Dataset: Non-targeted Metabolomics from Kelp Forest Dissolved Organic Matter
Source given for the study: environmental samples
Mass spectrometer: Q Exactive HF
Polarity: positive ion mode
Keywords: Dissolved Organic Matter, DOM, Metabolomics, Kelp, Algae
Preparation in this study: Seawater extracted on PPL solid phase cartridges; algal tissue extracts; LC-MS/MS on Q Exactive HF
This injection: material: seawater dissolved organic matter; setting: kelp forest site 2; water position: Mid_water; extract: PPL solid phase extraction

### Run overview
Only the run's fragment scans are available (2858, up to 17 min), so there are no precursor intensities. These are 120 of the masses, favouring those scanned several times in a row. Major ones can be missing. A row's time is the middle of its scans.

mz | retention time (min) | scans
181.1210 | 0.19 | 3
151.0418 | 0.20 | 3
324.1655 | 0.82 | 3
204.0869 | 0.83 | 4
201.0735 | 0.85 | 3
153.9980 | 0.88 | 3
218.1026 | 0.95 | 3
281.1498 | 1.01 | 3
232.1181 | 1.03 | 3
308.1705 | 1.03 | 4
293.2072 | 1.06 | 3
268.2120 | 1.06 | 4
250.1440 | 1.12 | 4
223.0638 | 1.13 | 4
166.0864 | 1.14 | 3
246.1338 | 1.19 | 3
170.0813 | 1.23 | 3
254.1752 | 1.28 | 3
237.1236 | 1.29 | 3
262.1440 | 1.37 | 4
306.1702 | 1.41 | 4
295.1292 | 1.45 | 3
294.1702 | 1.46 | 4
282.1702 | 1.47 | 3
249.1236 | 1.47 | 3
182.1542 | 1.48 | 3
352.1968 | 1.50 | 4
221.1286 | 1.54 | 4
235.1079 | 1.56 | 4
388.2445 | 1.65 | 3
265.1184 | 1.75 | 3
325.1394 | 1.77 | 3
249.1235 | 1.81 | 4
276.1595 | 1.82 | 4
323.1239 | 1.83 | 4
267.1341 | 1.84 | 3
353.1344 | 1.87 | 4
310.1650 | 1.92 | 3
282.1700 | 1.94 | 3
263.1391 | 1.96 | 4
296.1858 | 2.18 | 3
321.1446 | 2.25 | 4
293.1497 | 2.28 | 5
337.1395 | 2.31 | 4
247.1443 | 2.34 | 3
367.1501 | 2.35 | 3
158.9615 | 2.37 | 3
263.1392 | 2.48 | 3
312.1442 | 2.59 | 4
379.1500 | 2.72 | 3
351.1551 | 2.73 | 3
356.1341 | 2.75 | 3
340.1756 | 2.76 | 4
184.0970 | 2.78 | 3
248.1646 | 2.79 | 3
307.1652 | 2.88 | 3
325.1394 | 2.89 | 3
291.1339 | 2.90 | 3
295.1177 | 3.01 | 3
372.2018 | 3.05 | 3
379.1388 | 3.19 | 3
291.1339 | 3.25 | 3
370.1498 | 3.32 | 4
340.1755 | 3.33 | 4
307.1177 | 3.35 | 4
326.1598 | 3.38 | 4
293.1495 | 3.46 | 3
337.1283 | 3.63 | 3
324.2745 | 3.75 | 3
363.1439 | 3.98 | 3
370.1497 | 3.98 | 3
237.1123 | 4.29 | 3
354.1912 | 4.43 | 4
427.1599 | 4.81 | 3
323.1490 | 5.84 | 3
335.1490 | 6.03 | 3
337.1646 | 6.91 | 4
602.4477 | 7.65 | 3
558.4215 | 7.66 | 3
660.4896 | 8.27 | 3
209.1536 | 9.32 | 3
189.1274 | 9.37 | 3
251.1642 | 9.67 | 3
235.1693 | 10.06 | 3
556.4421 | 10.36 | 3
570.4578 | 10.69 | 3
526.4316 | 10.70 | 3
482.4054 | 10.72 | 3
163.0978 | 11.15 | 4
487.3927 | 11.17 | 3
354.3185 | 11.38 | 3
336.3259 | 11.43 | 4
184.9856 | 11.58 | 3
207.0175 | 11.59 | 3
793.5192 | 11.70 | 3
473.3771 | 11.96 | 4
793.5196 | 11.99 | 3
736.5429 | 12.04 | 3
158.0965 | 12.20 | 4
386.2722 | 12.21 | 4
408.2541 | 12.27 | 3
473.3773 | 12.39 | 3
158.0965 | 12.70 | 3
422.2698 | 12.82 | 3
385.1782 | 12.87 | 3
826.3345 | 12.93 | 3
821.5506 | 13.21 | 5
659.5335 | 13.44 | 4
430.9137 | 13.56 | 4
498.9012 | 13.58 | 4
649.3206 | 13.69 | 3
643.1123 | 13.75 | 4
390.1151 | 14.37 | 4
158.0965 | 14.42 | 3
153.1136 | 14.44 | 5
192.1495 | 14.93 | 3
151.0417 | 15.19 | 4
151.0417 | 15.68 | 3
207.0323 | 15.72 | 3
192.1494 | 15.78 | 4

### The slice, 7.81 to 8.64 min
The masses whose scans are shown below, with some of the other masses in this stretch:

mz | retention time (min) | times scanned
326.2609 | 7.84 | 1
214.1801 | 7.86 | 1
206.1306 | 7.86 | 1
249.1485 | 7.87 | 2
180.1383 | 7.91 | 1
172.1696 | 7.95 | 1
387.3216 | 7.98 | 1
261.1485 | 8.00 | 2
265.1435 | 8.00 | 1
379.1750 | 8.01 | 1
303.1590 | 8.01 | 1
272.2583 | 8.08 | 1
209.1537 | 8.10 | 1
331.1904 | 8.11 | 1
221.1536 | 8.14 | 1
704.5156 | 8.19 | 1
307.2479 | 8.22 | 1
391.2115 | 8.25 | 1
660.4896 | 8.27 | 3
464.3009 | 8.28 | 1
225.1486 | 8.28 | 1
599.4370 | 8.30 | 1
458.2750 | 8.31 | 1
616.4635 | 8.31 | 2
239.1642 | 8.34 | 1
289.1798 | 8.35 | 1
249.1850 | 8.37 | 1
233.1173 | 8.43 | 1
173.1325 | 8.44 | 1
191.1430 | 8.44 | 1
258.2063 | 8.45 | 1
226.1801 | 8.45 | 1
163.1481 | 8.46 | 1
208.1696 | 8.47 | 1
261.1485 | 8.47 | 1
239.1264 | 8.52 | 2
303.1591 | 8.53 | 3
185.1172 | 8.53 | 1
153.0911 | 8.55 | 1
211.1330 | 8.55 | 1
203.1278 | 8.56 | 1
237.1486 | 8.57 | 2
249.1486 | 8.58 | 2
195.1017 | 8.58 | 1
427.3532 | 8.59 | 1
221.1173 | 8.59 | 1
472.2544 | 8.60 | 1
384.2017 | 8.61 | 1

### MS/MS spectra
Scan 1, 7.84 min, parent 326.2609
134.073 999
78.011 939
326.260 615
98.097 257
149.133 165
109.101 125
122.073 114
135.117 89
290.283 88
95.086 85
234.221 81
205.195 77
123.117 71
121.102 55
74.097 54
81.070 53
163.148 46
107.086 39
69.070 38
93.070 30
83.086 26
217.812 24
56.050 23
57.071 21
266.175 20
By mass alone: 149.133 C11H17+, 135.117 C10H15+, 123.117 C9H15+, 121.102 C9H13+, 109.101 C8H13+, 98.097 C6H12N+, 95.086 C7H11+, 81.070 C6H9+, 74.097 C4H12N+. No confident formula. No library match.

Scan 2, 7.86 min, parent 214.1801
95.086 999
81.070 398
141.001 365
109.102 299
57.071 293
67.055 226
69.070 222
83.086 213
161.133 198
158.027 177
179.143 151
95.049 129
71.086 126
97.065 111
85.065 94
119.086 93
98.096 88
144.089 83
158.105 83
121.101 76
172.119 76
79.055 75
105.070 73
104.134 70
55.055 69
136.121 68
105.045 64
Likely formula C12H20O2 ([M+NH4]+, ion C12H24NO2+).
Annotated peaks: m/z 179.143 C12H19O+ (loss of H2O + NH3) | m/z 161.133 C12H17+ (loss of 2 H2O + NH3) | m/z 121.101 C9H13+ | m/z 119.086 C9H11+ | m/z 109.102 C8H13+ | m/z 105.070 C8H9+ | m/z 97.065 C6H9O+ | m/z 95.086 C7H11+ | m/z 95.049 C6H7O+ | m/z 85.065 C5H9O+ | m/z 83.086 C6H11+ | m/z 81.070 C6H9+ | m/z 79.055 C6H7+ | m/z 71.086 C5H11+ | m/z 69.070 C5H9+ | m/z 67.055 C5H7+ | m/z 57.071 C4H9+ | m/z 55.055 C4H7+

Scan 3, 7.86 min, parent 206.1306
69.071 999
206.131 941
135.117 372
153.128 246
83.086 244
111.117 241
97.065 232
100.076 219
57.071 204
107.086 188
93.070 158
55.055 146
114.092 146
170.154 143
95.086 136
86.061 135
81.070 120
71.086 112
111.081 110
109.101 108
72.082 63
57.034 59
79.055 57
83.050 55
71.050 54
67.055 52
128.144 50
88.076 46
Neutral losses: HCl to 170.154. By mass alone: 153.128 C10H17O+, 135.117 C10H15+, 114.092 C6H12NO+, 111.117 C8H15+, 111.081 C7H11O+, 109.101 C8H13+, 107.086 C8H11+, 100.076 C5H10NO+, 97.065 C6H9O+, 95.086 C7H11+, 93.070 C7H9+, 86.061 C4H8NO+, 83.086 C6H11+, 83.050 C5H7O+, 81.070 C6H9+, 79.055 C6H7+, 71.086 C5H11+, 69.071 C5H9+. No confident formula. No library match.

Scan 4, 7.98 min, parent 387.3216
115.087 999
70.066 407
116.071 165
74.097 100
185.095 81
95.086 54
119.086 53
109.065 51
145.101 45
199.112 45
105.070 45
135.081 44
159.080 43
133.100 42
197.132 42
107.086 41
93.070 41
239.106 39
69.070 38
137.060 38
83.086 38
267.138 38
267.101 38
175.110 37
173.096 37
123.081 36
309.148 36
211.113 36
Tentative formulas, best first: C21H43N2O4+ 0.66. Top candidate: [M+H]+ of C21H42N2O4. Under C21H43N2O4+: assigned ions: 199.112 C14H15O+, 159.080 C11H11O+, 145.101 C11H13+, 135.081 C9H11O+, 119.086 C9H11+, 116.071 C5H10NO2+, 115.087 C5H11N2O+, 109.065 C7H9O+, 107.086 C8H11+, 105.070 C8H9+, 95.086 C7H11+, 93.070 C7H9+, 74.097 C4H12N+, 70.066 C4H8N+. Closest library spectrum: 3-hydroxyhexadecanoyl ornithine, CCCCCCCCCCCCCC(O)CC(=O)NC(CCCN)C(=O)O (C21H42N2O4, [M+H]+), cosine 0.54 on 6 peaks; too weak to name it.

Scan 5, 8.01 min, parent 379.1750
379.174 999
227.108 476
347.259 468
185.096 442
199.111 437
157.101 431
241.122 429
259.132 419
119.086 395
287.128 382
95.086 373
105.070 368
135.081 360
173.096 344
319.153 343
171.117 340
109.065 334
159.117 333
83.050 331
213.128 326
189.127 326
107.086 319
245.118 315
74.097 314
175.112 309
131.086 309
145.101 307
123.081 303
Likely formula C20H26O7 ([M+H]+, ion C20H27O7+).
Annotated peaks: m/z 379.174 C20H27O7+ precursor | m/z 287.128 C17H19O4+ (loss of C3H8O3) | m/z 245.118 C15H17O3+ | m/z 213.128 C15H17O+ | m/z 189.127 C13H17O+ | m/z 185.096 C13H13O+ | m/z 175.112 C12H15O+ | m/z 173.096 C12H13O+ | m/z 171.117 C13H15+ | m/z 159.117 C12H15+ | m/z 157.101 C12H13+ | m/z 145.101 C11H13+ | m/z 135.081 C9H11O+ | m/z 131.086 C10H11+ | m/z 123.081 C8H11O+ | m/z 119.086 C9H11+ | m/z 109.065 C7H9O+ | m/z 107.086 C8H11+ | m/z 105.070 C8H9+ | m/z 95.086 C7H11+ | m/z 83.050 C5H7O+
Ranked candidates for C20H26O7 [M+H]+: COC(=O)CC1OC(=O)C=C2C3(C)CCCC(C)(C(C)=O)C3C(O)C3OC213, p=0.11 | COC1C2OC(=O)C(C2C(C)C)C2C3OC3C3(CC(C(C)=O)C(=O)O3)C12C (in silico), p=0.07 | C=C(C)C1CC(=O)CC2OC(C)(CC2=O)CC2OC(=O)C3(OC23)C(OC)C1 (in silico), p=0.04 | something else, p=0.78

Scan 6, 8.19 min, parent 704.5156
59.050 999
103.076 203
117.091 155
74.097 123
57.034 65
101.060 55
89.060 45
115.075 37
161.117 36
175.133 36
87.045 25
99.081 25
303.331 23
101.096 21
Likely formula C34H70O13 ([M+NH4]+, ion C34H74NO13+).
Annotated peaks: m/z 117.091 C6H13O2+ | m/z 103.076 C5H11O2+ | m/z 101.060 C5H9O2+ | m/z 89.060 C4H9O2+ | m/z 59.050 C3H7O+ | m/z 57.034 C3H5O+

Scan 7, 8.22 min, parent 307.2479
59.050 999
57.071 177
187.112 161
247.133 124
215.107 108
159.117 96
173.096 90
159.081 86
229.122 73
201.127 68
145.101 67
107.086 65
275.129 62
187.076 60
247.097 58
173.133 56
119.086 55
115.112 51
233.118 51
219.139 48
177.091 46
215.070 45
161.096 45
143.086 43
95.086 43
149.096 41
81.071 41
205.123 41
Likely formula C16H34O5 ([M+H]+, ion C16H35O5+).
Annotated peaks: m/z 159.117 C12H15+ | m/z 149.096 C10H13O+ | m/z 145.101 C11H13+ | m/z 119.086 C9H11+ | m/z 115.112 C7H15O+ | m/z 107.086 C8H11+ | m/z 95.086 C7H11+ | m/z 81.071 C6H9+ | m/z 59.050 C3H7O+ | m/z 57.071 C4H9+
Ranked candidates for C16H34O5 [M+H]+: 3-[3-[3-(3-butoxypropoxy)propoxy]propoxy]propan-1-ol, CCCCOCCCOCCCOCCCOCCCO, p=0.38 | 2-[2-[2-(2-butoxypropoxy)propoxy]propoxy]propan-1-ol, CCCCOC(C)COC(C)COC(C)COC(C)CO, p=0.11 | 2-[2-[2-(2-butan-2-yloxypropoxy)propoxy]propoxy]propan-1-ol, CCC(C)OC(C)COC(C)COC(C)COC(C)CO, p=0.04 | CC(C)COC(C)COC(C)COC(C)COC(C)CO, p=0.03 | something else, p=0.44

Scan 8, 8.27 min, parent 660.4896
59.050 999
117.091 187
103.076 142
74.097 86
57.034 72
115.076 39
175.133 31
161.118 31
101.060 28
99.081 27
Ion formula probably C32H70NO12+.
Annotated peaks: m/z 117.091 C6H13O2+ | m/z 103.076 C5H11O2+ | m/z 59.050 C3H7O+ | m/z 57.034 C3H5O+
Ranked candidates for C32H66O12 [M+NH4]+: CC(O)COC(C)COC(C)COC(C)COC(C)COC(C)COC(C)COC(C)COC(C)COC(C)COCCO (in silico), p=0.10 | CCOCC(O)COC(C)COC(C)COC(C)COC(C)COC(C)COC(C)COC(C)COC(C)COC(C)CO, p=0.08 | CC(CO)OCC(C)OCC(C)OCC(C)OCC(C)OCC(C)OCC(C)OCC(C)OCC(C)OCC(C)OCCO (in silico), p=0.04 | something else, p=0.78

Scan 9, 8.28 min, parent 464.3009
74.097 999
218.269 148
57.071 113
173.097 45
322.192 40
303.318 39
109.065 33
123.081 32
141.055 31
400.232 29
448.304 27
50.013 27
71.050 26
Tentative formulas, best first: C26H42NO6+ 0.64. Under C26H42NO6+: assigned product ions: 173.097 C12H13O+, 74.097 C4H12N+, 57.071 C4H9+. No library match.

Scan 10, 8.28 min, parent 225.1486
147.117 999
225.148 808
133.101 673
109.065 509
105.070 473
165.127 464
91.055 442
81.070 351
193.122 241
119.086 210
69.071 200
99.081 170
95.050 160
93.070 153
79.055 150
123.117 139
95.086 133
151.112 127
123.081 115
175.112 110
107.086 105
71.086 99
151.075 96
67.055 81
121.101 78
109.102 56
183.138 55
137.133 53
Likely formula C13H20O3 ([M+H]+, ion C13H21O3+).
Annotated peaks: m/z 225.148 C13H21O3+ precursor | m/z 193.122 C12H17O2+ (loss of CH4O) | m/z 183.138 C11H19O2+ (loss of C2H2O) | m/z 175.112 C12H15O+ | m/z 165.127 C11H17O+ (loss of C2H4O2) | m/z 151.112 C10H15O+ (loss of C3H6O2) | m/z 151.075 C9H11O2+ (loss of C4H10O) | m/z 147.117 C11H15+ (loss of C2H6O3) | m/z 137.133 C10H17+ (loss of C3H4O3) | m/z 133.101 C10H13+ (loss of C3H8O3) | m/z 123.117 C9H15+ | m/z 123.081 C8H11O+ | m/z 121.101 C9H13+ | m/z 119.086 C9H11+ | m/z 109.102 C8H13+ | m/z 109.065 C7H9O+ | m/z 107.086 C8H11+ | m/z 105.070 C8H9+ | m/z 99.081 C6H11O+ | m/z 95.086 C7H11+ | m/z 95.050 C6H7O+ | m/z 93.070 C7H9+ | m/z 91.055 C7H7+ | m/z 81.070 C6H9+ | m/z 79.055 C6H7+ | m/z 71.086 C5H11+ | m/z 69.071 C5H9+ | m/z 67.055 C5H7+
Ranked candidates for C13H20O3 [M+H]+: Methyl jasmonate, CCC=CCC1C(=O)CCC1CC(=O)OC, p=0.21 | something else, p=0.79

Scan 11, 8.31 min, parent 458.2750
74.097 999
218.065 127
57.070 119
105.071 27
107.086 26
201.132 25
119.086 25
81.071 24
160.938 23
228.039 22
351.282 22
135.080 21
By mass alone: 74.097 C4H12N+, 57.070 C4H9+. No confident formula. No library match.

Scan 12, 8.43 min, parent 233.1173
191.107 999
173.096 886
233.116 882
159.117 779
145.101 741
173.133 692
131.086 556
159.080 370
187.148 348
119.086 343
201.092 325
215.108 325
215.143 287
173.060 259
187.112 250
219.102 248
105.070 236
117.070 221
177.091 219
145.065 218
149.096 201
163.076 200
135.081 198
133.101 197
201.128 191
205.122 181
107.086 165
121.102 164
Neutral losses: CH4O to 201.092, C2H2O to 191.107, C2H4O2 to 173.096, C2H2O3 to 159.117. By mass alone: 173.133 C13H17+, 173.096 C12H13O+, 159.117 C12H15+, 149.096 C10H13O+, 145.101 C11H13+, 135.081 C9H11O+, 133.101 C10H13+, 131.086 C10H11+, 121.102 C9H13+, 119.086 C9H11+, 117.070 C9H9+, 107.086 C8H11+, 105.070 C8H9+. No confident formula. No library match.

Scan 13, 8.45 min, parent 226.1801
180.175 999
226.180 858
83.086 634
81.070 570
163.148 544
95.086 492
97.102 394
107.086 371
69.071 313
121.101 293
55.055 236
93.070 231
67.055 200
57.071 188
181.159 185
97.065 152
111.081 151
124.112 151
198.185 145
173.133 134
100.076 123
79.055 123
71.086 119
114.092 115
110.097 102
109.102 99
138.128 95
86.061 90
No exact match. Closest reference: FA 13:1;O2 ([M+H-H2O]+ 227.1642), shifted by -0.9840 (+HN -O). That gives C13H24NO2+. Likely change: O replaced by NH (such as acid to amide). The formula is firmer than the structure.
Annotated peaks: m/z 226.180 C13H24NO2+ precursor | m/z 181.159 C12H21O+ (loss of CH3NO) | m/z 180.175 C12H22N+ (loss of CH2O2) | m/z 163.148 C12H19+ (loss of CH5NO2) | m/z 138.128 C9H16N+ (loss of C4H8O2) | m/z 124.112 C8H14N+ | m/z 121.101 C9H13+ | m/z 114.092 C6H12NO+ | m/z 111.081 C7H11O+ | m/z 110.097 C7H12N+ | m/z 109.102 C8H13+ | m/z 107.086 C8H11+ | m/z 100.076 C5H10NO+ | m/z 97.102 C7H13+ | m/z 97.065 C6H9O+ | m/z 95.086 C7H11+ | m/z 93.070 C7H9+ | m/z 83.086 C6H11+ | m/z 81.070 C6H9+ | m/z 79.055 C6H7+ | m/z 71.086 C5H11+ | m/z 69.071 C5H9+ | m/z 67.055 C5H7+ | m/z 57.071 C4H9+ | m/z 55.055 C4H7+

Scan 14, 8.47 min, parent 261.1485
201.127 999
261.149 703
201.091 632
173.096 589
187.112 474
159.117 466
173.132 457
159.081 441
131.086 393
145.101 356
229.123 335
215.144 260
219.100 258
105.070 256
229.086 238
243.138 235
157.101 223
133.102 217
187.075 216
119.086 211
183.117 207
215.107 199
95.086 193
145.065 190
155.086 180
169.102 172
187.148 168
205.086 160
Ion formula C16H21O3+; adduct and structure open.
Annotated peaks: m/z 261.149 C16H21O3+ precursor | m/z 243.138 C16H19O2+ (loss of H2O) | m/z 229.123 C15H17O2+ (loss of CH4O) | m/z 215.144 C15H19O+ (loss of CH2O2) | m/z 215.107 C14H15O2+ (loss of C2H6O) | m/z 205.086 C12H13O3+ (loss of C4H8) | m/z 201.127 C14H17O+ (loss of C2H4O2) | m/z 201.091 C13H13O2+ (loss of C3H8O) | m/z 187.148 C14H19+ (loss of C2H2O3) | m/z 187.112 C13H15O+ (loss of C3H6O2) | m/z 187.075 C12H11O2+ (loss of C4H10O) | m/z 183.117 C14H15+ (loss of C2H6O3) | m/z 173.132 C13H17+ (loss of C3H4O3) | m/z 173.096 C12H13O+ (loss of C4H8O2) | m/z 169.102 C13H13+ (loss of C3H8O3) | m/z 159.117 C12H15+ | m/z 159.081 C11H11O+ | m/z 157.101 C12H13+ | m/z 155.086 C12H11+ | m/z 145.101 C11H13+ | m/z 145.065 C10H9O+ | m/z 133.102 C10H13+ | m/z 131.086 C10H11+ | m/z 119.086 C9H11+ | m/z 105.070 C8H9+ | m/z 95.086 C7H11+

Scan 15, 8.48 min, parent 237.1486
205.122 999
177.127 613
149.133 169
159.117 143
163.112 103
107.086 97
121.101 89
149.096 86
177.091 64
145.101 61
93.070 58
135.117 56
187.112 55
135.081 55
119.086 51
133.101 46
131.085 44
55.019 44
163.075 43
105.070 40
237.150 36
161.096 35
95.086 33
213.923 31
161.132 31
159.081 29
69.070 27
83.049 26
Likely formula C14H20O3 ([M+H]+, ion C14H21O3+).
Annotated peaks: m/z 237.150 C14H21O3+ precursor | m/z 205.122 C13H17O2+ (loss of CH4O) | m/z 187.112 C13H15O+ | m/z 177.127 C12H17O+ (loss of C2H4O2) | m/z 177.091 C11H13O2+ (loss of C3H8O) | m/z 163.112 C11H15O+ (loss of C3H6O2) | m/z 163.075 C10H11O2+ (loss of C4H10O) | m/z 159.117 C12H15+ (loss of C2H6O3) | m/z 149.133 C11H17+ (loss of C3H4O3) | m/z 149.096 C10H13O+ (loss of C4H8O2) | m/z 145.101 C11H13+ (loss of C3H8O3) | m/z 135.117 C10H15+ | m/z 135.081 C9H11O+ | m/z 133.101 C10H13+ | m/z 131.085 C10H11+ | m/z 121.101 C9H13+ | m/z 119.086 C9H11+ | m/z 107.086 C8H11+ | m/z 105.070 C8H9+ | m/z 93.070 C7H9+ | m/z 55.019 C3H3O+

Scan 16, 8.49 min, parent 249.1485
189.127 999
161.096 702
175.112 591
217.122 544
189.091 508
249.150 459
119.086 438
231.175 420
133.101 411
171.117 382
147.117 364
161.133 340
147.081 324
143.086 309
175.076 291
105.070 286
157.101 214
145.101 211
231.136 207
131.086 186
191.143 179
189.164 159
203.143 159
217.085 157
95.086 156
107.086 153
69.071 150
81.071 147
Ion formula C15H21O3+; adduct and structure open.
Annotated peaks: m/z 249.150 C15H21O3+ precursor | m/z 217.122 C14H17O2+ (loss of CH4O) | m/z 203.143 C14H19O+ (loss of CH2O2) | m/z 191.143 C13H19O+ (loss of C2H2O2) | m/z 189.127 C13H17O+ (loss of C2H4O2) | m/z 189.091 C12H13O2+ (loss of C3H8O) | m/z 175.112 C12H15O+ (loss of C3H6O2) | m/z 175.076 C11H11O2+ (loss of C4H10O) | m/z 171.117 C13H15+ (loss of C2H6O3) | m/z 161.133 C12H17+ (loss of C3H4O3) | m/z 161.096 C11H13O+ (loss of C4H8O2) | m/z 157.101 C12H13+ (loss of C3H8O3) | m/z 147.117 C11H15+ | m/z 147.081 C10H11O+ | m/z 145.101 C11H13+ | m/z 143.086 C11H11+ | m/z 133.101 C10H13+ | m/z 131.086 C10H11+ | m/z 119.086 C9H11+ | m/z 107.086 C8H11+ | m/z 105.070 C8H9+ | m/z 95.086 C7H11+ | m/z 81.071 C6H9+ | m/z 69.071 C5H9+

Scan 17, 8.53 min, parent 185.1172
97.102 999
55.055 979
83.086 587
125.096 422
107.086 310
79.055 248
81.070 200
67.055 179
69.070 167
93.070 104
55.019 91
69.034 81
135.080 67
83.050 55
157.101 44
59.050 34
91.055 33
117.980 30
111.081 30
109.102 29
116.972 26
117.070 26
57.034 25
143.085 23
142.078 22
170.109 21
Ion formula C10H17O3+; adduct and structure open.
Annotated peaks: m/z 135.080 C9H11O+ | m/z 125.096 C8H13O+ (loss of C2H4O2) | m/z 107.086 C8H11+ (loss of C2H6O3) | m/z 97.102 C7H13+ (loss of C3H4O3) | m/z 93.070 C7H9+ (loss of C3H8O3) | m/z 83.086 C6H11+ | m/z 83.050 C5H7O+ | m/z 81.070 C6H9+ | m/z 79.055 C6H7+ | m/z 69.070 C5H9+ | m/z 69.034 C4H5O+ | m/z 67.055 C5H7+ | m/z 55.055 C4H7+ | m/z 55.019 C3H3O+

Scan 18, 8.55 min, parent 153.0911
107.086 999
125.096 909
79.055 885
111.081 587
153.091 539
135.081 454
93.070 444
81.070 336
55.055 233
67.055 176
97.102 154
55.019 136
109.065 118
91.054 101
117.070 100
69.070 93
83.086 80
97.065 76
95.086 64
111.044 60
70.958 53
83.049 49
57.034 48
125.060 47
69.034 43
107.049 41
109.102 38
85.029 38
Ion formula C9H13O2+; adduct and structure open. Possibly formed in the source.
Annotated peaks: m/z 153.091 C9H13O2+ precursor | m/z 135.081 C9H11O+ (loss of H2O) | m/z 125.096 C8H13O+ (loss of CO) | m/z 125.060 C7H9O2+ (loss of C2H4) | m/z 117.070 C9H9+ (loss of 2 H2O) | m/z 111.081 C7H11O+ (loss of C2H2O) | m/z 111.044 C6H7O2+ (loss of C3H6) | m/z 109.065 C7H9O+ (loss of C2H4O) | m/z 107.086 C8H11+ (loss of CH2O2) | m/z 107.049 C7H7O+ (loss of C2H6O) | m/z 97.102 C7H13+ (loss of C2O2) | m/z 97.065 C6H9O+ (loss of C3H4O) | m/z 95.086 C7H11+ (loss of C2H2O2) | m/z 93.070 C7H9+ (loss of C2H4O2) | m/z 91.054 C7H7+ (loss of C2H6O2) | m/z 83.086 C6H11+ (loss of C3H2O2) | m/z 83.049 C5H7O+ (loss of C4H6O) | m/z 81.070 C6H9+ (loss of C3H4O2) | m/z 79.055 C6H7+ (loss of C3H6O2) | m/z 69.070 C5H9+ (loss of C4H4O2) | m/z 69.034 C4H5O+ (loss of C5H8O) | m/z 67.055 C5H7+ (loss of C4H6O2) | m/z 57.034 C3H5O+ (loss of C6H8O) | m/z 55.055 C4H7+ (loss of C5H6O2) | m/z 55.019 C3H3O+ (loss of C6H10O)

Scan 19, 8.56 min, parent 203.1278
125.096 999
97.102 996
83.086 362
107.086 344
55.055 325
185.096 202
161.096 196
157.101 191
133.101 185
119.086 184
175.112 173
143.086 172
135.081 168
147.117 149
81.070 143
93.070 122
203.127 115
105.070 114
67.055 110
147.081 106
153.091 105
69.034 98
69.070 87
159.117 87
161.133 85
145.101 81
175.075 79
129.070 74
[M+H]+ of C10H18O4; best candidate, uncertain: COC(=O)CCCCCCCC(=O)O.
Annotated peaks: m/z 203.127 C10H19O4+ precursor | m/z 153.091 C9H13O2+ | m/z 135.081 C9H11O+ | m/z 125.096 C8H13O+ (loss of C2H6O3) | m/z 119.086 C9H11+ | m/z 107.086 C8H11+ | m/z 105.070 C8H9+ | m/z 97.102 C7H13+ | m/z 93.070 C7H9+ | m/z 83.086 C6H11+ | m/z 81.070 C6H9+ | m/z 69.070 C5H9+ | m/z 69.034 C4H5O+ | m/z 67.055 C5H7+ | m/z 55.055 C4H7+
Ranked candidates for C10H18O4 [M+H]+: COC(=O)CCCCCCCC(=O)O, p=0.61 | Sebacic acid, O=C(O)CCCCCCCCC(=O)O, p=0.09 | something else, p=0.30

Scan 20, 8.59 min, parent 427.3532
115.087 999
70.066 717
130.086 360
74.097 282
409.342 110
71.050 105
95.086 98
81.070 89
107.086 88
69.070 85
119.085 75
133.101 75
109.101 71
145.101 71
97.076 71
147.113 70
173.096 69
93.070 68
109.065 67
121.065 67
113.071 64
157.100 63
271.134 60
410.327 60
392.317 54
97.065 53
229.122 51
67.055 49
A weak lead: FA 18:1;O amide of lysine, C24H46N2O4, [M+H]+.
Annotated peaks: m/z 410.327 C24H44NO4+ (loss of NH3) | m/z 392.317 C24H42NO3+ (loss of H2O + NH3) | m/z 229.122 C15H17O2+ | m/z 173.096 C12H13O+ | m/z 147.113 C6H15N2O2+ | m/z 145.101 C11H13+ | m/z 133.101 C10H13+ | m/z 130.086 C6H12NO2+ | m/z 121.065 C8H9O+ | m/z 119.085 C9H11+ | m/z 115.087 C5H11N2O+ | m/z 113.071 C5H9N2O+ | m/z 109.101 C8H13+ | m/z 109.065 C7H9O+ | m/z 107.086 C8H11+ | m/z 97.076 C5H9N2+ | m/z 97.065 C6H9O+ | m/z 95.086 C7H11+ | m/z 93.070 C7H9+ | m/z 81.070 C6H9+ | m/z 74.097 C4H12N+ | m/z 71.050 C4H7O+ | m/z 70.066 C4H8N+ | m/z 69.070 C5H9+ | m/z 67.055 C5H7+

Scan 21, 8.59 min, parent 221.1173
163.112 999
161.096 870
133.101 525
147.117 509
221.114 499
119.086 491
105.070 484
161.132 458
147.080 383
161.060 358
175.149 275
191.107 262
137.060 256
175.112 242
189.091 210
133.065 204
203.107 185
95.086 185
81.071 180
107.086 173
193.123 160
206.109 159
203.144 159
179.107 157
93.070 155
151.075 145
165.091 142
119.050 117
Ion formula C13H17O3+; adduct and structure open.
Annotated peaks: m/z 203.107 C13H15O2+ (loss of H2O) | m/z 193.123 C12H17O2+ (loss of CO) | m/z 191.107 C12H15O2+ (loss of CH2O) | m/z 189.091 C12H13O2+ (loss of CH4O) | m/z 179.107 C11H15O2+ (loss of C2H2O) | m/z 175.112 C12H15O+ (loss of CH2O2) | m/z 165.091 C10H13O2+ (loss of C3H4O) | m/z 163.112 C11H15O+ (loss of C2H2O2) | m/z 161.096 C11H13O+ (loss of C2H4O2) | m/z 161.060 C10H9O2+ (loss of C3H8O) | m/z 151.075 C9H11O2+ (loss of C4H6O) | m/z 147.117 C11H15+ (loss of C2H2O3) | m/z 147.080 C10H11O+ (loss of C3H6O2) | m/z 137.060 C8H9O2+ (loss of C5H8O) | m/z 133.101 C10H13+ (loss of C3H4O3) | m/z 133.065 C9H9O+ (loss of C4H8O2) | m/z 119.086 C9H11+ | m/z 119.050 C8H7O+ | m/z 107.086 C8H11+ | m/z 105.070 C8H9+ | m/z 95.086 C7H11+ | m/z 93.070 C7H9+ | m/z 81.071 C6H9+

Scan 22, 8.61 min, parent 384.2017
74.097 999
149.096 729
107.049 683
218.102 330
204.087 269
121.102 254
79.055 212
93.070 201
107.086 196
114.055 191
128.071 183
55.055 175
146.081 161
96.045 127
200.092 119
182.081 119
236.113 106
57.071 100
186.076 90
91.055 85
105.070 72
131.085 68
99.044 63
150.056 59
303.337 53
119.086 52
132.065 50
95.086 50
Ion formula C19H30NO7+; adduct and structure open.
Annotated peaks: m/z 236.113 C9H18NO6+ | m/z 218.102 C9H16NO5+ | m/z 204.087 C8H14NO5+ | m/z 200.092 C9H14NO4+ | m/z 186.076 C8H12NO4+ | m/z 182.081 C9H12NO3+ | m/z 150.056 C8H8NO2+ | m/z 149.096 C10H13O+ | m/z 146.081 C6H12NO3+ | m/z 132.065 C5H10NO3+ | m/z 131.085 C10H11+ | m/z 128.071 C6H10NO2+ | m/z 121.102 C9H13+ | m/z 119.086 C9H11+ | m/z 114.055 C5H8NO2+ | m/z 107.086 C8H11+ | m/z 107.049 C7H7O+ | m/z 105.070 C8H9+ | m/z 99.044 C5H7O2+ | m/z 96.045 C5H6NO+ | m/z 95.086 C7H11+ | m/z 93.070 C7H9+ | m/z 91.055 C7H7+ | m/z 79.055 C6H7+ | m/z 74.097 C4H12N+ | m/z 57.071 C4H9+ | m/z 55.055 C4H7+

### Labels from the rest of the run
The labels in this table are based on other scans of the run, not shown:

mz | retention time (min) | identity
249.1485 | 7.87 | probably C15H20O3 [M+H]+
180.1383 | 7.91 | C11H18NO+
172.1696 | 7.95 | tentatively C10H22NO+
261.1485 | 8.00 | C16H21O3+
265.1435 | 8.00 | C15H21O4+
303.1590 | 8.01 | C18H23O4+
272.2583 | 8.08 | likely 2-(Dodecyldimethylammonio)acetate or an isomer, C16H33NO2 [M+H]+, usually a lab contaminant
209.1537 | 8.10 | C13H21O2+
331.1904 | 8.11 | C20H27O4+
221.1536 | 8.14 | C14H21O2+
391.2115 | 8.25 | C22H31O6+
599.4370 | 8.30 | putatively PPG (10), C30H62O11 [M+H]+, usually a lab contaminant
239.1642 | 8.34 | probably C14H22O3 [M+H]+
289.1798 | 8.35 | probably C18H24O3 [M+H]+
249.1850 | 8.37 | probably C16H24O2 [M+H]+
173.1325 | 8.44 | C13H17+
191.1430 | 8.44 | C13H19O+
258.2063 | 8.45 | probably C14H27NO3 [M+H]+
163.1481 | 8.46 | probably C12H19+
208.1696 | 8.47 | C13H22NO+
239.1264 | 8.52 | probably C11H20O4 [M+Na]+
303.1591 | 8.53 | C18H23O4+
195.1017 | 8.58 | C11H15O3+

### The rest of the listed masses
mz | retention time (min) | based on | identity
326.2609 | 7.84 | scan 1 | unknown
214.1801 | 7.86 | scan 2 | probably C12H20O2 [M+NH4]+
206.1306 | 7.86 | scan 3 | unknown
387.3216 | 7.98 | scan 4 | unknown
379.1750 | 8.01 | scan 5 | probably C20H26O7 [M+H]+
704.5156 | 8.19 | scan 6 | probably C34H70O13 [M+NH4]+
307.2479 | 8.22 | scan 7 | probably C16H34O5 [M+H]+
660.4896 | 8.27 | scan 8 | tentatively C32H70NO12+
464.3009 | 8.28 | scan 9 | unknown
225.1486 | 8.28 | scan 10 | probably C13H20O3 [M+H]+
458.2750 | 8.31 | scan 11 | unknown
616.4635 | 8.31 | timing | probably [M+NH4]+ of the molecule that gives 599.4370 (putatively PPG (10)), usually a lab contaminant
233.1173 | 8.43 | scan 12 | unknown
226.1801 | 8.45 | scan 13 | C13H24NO2+
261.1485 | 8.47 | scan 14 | C16H21O3+
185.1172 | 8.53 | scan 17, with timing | probably [M+H-H2O]+ of the molecule that gives 203.1278 (tentatively COC(=O)CCCCCCCC(=O)O)
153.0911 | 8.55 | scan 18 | C9H13O2+
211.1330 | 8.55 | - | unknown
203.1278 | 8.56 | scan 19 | tentatively COC(=O)CCCCCCCC(=O)O, C10H18O4 [M+H]+
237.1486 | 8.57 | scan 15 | probably C14H20O3 [M+H]+
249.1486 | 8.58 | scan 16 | C15H21O3+
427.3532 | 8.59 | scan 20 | tentatively FA 18:1;O amide of lysine, C24H46N2O4 [M+H]+
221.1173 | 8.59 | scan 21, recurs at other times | C13H17O3+ (perhaps background, or a peak's tail)
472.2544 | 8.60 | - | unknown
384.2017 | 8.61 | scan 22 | C19H30NO7+

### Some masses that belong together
- At 8.30 min, 2 masses probably come from one molecule, putatively PPG (10) (C30H62O11), usually a lab contaminant: 599.4370 [M+H]+ and 616.4635 [M+NH4]+.
- At 8.56 min, 2 masses probably come from one molecule, tentatively COC(=O)CCCCCCCC(=O)O (C10H18O4): 203.1278 [M+H]+ and 185.1172 [M+H-H2O]+.